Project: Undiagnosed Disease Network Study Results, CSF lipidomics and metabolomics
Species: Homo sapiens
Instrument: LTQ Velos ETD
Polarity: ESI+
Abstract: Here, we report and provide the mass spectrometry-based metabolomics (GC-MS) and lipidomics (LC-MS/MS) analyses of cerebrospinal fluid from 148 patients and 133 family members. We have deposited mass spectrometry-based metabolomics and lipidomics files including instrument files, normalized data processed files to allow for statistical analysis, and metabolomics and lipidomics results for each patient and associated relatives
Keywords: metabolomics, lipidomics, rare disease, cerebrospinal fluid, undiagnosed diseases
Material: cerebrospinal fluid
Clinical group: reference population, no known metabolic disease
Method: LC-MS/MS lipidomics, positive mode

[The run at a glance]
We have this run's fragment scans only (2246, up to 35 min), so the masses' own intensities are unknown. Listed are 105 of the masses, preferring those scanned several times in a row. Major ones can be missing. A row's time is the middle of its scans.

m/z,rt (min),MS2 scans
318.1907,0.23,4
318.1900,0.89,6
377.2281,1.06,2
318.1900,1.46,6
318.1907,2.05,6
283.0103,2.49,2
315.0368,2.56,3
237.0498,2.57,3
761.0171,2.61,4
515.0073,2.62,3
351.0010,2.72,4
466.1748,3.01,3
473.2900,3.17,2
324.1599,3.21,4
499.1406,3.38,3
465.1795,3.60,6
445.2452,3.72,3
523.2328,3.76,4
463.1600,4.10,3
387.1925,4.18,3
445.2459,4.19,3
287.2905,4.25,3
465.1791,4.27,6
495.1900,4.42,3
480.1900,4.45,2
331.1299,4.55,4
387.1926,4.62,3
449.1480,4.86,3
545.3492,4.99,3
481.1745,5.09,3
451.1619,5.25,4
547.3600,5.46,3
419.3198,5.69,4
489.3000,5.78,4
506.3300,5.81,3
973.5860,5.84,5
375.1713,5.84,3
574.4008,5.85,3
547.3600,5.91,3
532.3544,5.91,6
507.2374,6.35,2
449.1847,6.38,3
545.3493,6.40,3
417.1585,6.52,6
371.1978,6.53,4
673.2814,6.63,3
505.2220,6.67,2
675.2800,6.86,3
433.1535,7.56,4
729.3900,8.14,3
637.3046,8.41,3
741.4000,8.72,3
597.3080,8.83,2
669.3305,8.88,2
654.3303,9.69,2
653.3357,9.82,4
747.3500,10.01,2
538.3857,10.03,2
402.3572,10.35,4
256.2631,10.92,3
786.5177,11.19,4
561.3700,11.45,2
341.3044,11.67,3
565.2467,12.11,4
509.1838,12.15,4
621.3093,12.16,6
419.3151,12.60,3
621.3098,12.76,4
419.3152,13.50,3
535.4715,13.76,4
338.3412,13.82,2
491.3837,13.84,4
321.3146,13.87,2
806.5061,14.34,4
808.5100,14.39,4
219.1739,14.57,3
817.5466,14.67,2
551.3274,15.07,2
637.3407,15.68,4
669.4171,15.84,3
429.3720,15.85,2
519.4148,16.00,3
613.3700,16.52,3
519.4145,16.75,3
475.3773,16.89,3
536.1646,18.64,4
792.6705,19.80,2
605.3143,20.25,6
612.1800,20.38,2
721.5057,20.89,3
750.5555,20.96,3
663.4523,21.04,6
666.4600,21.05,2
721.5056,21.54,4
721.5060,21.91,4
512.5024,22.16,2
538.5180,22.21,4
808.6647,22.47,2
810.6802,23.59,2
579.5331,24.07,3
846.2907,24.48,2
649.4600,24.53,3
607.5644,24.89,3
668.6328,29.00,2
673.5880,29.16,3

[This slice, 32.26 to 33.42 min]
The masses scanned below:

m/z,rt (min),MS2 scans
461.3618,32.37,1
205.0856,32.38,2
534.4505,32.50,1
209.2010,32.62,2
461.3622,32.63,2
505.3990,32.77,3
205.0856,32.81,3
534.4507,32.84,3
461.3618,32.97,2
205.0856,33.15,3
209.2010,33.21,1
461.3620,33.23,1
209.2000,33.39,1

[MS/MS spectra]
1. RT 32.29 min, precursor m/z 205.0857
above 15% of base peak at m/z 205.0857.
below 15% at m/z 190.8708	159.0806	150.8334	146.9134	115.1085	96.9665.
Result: Ion formula probably C12H13O3+.

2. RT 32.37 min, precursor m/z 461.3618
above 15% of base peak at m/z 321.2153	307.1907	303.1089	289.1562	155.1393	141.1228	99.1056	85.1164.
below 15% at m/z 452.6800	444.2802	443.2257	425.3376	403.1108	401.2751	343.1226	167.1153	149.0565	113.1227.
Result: Ion formula probably C29H49O4+. A better scan would help confirm this. Some main peaks are unassigned, so the spectrum may be mixed.

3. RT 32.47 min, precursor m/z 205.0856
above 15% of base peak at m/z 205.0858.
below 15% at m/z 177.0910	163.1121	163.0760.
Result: C12H13O3+; most likely C12H12O3 as [M+H]+. No structure assigned. Confidence 0.79.
Possible structures (probability):
- 7-propan-2-ylchromene-2,4-dione, CC(C)c1ccc2c(c1)OC(=O)CC2=O as [M+H]+ 0.15
- 7,8-dihydroxy-3,5,7-trimethyl-8H-isochromen-6-one, CC1=CC2=C(C)C(=O)C(C)(O)C(O)C2=CO1 as [M+H-H2O]+ 0.08
- 1-(5-methoxy-2-methyl-1-benzofuran-3-yl)ethanone, COc1ccc2oc(C)c(C(C)=O)c2c1 as [M+H]+ 0.03
- something else 0.74
Assigned peaks:
- 163.0760 C10H11O2+ loss of C2H2O
- 177.0910 C11H13O2+ loss of CO
- 205.0858 C12H13O3+ (precursor)

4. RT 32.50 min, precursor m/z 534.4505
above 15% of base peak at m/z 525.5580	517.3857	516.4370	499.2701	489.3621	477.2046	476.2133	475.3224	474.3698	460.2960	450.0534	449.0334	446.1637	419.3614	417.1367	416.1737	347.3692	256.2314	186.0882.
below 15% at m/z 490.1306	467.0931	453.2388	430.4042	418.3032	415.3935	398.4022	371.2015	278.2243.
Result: Ion formula probably C33H60NO4+. A better scan would help confirm this.

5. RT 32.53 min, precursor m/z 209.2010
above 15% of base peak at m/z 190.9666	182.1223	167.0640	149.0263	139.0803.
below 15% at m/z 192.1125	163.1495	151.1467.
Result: Ion formula probably C13H25N2+. A better scan would help confirm this. Some main peaks are unassigned, so the spectrum may be mixed.

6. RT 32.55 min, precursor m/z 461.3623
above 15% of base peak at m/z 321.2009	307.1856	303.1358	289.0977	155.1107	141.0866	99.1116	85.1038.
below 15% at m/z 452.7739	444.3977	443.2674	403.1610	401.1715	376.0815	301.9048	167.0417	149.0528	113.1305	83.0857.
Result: Ion formula probably C29H49O4+. A better scan would help confirm this. Some main peaks are unassigned, so the spectrum may be mixed.

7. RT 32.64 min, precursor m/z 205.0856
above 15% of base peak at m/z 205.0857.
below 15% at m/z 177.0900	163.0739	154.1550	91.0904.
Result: Ion formula probably C12H13O3+. A better scan would help confirm this.

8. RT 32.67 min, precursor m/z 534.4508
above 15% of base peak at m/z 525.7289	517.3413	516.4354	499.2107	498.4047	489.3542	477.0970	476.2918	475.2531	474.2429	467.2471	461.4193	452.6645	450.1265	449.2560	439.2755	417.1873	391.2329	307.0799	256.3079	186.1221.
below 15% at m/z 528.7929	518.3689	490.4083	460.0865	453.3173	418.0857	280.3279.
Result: Ion formula probably C33H60NO4+. A better scan would help confirm this.

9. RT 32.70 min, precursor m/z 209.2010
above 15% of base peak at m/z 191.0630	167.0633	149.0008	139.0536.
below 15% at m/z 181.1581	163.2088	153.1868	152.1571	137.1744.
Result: Likely siloxane background ion. A better scan would help confirm this. Confidence 0.93.

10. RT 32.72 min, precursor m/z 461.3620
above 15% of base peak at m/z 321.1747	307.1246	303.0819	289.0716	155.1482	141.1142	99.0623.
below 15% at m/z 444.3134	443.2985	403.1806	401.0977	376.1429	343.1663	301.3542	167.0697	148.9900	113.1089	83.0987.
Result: Ion formula probably C29H49O4+. A better scan would help confirm this. Some main peaks are unassigned, so the spectrum may be mixed.

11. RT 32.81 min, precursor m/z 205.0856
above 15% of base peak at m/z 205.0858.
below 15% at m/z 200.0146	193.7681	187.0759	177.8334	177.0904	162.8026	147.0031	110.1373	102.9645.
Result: Ion formula probably C12H13O3+.

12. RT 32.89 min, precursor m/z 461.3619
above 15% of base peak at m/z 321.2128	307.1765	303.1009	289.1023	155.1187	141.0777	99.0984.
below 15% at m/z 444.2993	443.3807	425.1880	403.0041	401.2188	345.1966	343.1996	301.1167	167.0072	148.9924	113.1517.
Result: Ion formula probably C29H49O4+. A better scan would help confirm this. Some main peaks are unassigned, so the spectrum may be mixed.

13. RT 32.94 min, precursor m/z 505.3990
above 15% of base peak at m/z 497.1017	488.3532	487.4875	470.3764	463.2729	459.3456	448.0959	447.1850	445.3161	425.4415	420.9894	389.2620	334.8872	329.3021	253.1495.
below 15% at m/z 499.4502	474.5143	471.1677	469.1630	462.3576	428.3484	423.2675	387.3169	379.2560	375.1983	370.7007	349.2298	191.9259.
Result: Neutral losses: SO3 to 425.4415. No formula scored well. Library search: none.

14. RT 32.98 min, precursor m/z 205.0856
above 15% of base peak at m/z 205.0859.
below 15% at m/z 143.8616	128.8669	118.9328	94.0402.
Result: Ion formula probably C12H13O3+.

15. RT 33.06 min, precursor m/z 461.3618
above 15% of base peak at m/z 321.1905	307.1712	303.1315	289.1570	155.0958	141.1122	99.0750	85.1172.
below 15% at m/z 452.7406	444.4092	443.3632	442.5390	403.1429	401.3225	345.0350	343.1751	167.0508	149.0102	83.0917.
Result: Ion formula probably C29H49O4+. Another ion of the same compound would help confirm this. Some main peaks are unassigned, so the spectrum may be mixed.

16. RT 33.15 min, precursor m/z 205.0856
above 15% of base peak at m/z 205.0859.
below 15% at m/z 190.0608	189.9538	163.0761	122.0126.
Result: C12H13O3+; most likely C12H12O3 as [M+H]+. No structure assigned.

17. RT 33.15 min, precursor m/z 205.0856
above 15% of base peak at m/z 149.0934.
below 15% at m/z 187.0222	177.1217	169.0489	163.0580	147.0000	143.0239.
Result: Ion formula probably C12H13O3+. A better scan would help confirm this. Some main peaks are unassigned, so the spectrum may be mixed.

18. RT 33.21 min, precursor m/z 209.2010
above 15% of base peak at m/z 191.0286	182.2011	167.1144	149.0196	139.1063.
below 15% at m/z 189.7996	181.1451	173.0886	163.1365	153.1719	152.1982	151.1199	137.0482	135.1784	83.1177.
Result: Ion formula probably C13H25N2+. A better scan would help confirm this. Some main peaks are unassigned, so the spectrum may be mixed.

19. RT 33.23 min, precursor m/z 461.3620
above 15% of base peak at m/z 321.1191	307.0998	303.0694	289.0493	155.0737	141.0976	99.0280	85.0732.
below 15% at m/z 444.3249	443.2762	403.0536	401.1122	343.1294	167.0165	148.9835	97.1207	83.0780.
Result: Ion formula probably C29H49O4+. Another ion of the same compound would help confirm this. Some main peaks are unassigned, so the spectrum may be mixed.

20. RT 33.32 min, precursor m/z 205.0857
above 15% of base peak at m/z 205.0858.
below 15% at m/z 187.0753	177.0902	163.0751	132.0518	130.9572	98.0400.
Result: Ion formula probably C12H13O3+. Confidence 0.88.
Possible structures (probability):
- 7,8-dihydroxy-3,5,7-trimethyl-8H-isochromen-6-one, CC1=CC2=C(C)C(=O)C(C)(O)C(O)C2=CO1 as [M+H-H2O]+ 0.14
- 1-(5-hydroxy-2,3-dimethyl-1-benzofuran-6-yl)ethanone, CC(=O)c1cc2oc(C)c(C)c2cc1O as [M+H]+ 0.03
- something else 0.83
Assigned peaks:
- 163.0751 C10H11O2+ loss of C2H2O
- 177.0902 C11H13O2+ loss of CO
- 187.0753 C12H11O2+ loss of H2O
- 205.0858 C12H13O3+ (precursor)

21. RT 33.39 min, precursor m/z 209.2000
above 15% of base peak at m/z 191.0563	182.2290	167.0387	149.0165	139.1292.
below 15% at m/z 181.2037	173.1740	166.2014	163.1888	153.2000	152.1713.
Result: Ion formula probably C13H25N2+. A better scan would help confirm this. Some main peaks are unassigned, so the spectrum may be mixed.

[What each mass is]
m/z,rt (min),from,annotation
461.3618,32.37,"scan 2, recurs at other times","tentatively C29H49O4+ (the spectrum may be mixed) (perhaps background, or a peak's tail)"
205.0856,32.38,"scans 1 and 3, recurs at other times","probably C12H12O3 [M+H]+ (perhaps background, or a peak's tail)"
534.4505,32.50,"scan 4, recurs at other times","tentatively C33H60NO4+ (perhaps background, or a peak's tail)"
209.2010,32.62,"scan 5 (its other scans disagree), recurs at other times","tentatively C13H25N2+ (the spectrum may be mixed) (perhaps background, or a peak's tail)"
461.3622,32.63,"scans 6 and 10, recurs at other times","tentatively C29H49O4+ (the spectrum may be mixed) (perhaps background, or a peak's tail)"
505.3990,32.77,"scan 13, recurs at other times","unknown (perhaps background, or a peak's tail)"
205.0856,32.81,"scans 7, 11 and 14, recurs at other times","tentatively C12H13O3+ (perhaps background, or a peak's tail)"
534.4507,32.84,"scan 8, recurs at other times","tentatively C33H60NO4+ (perhaps background, or a peak's tail)"
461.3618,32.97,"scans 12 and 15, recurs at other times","tentatively C29H49O4+ (the spectrum may be mixed) (perhaps background, or a peak's tail)"
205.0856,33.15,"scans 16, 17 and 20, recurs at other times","probably C12H12O3 [M+H]+ (perhaps background, or a peak's tail)"
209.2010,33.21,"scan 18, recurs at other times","tentatively C13H25N2+ (the spectrum may be mixed) (perhaps background, or a peak's tail)"
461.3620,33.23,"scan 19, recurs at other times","tentatively C29H49O4+ (the spectrum may be mixed) (perhaps background, or a peak's tail)"
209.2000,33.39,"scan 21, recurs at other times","tentatively C13H25N2+ (the spectrum may be mixed) (perhaps background, or a peak's tail)"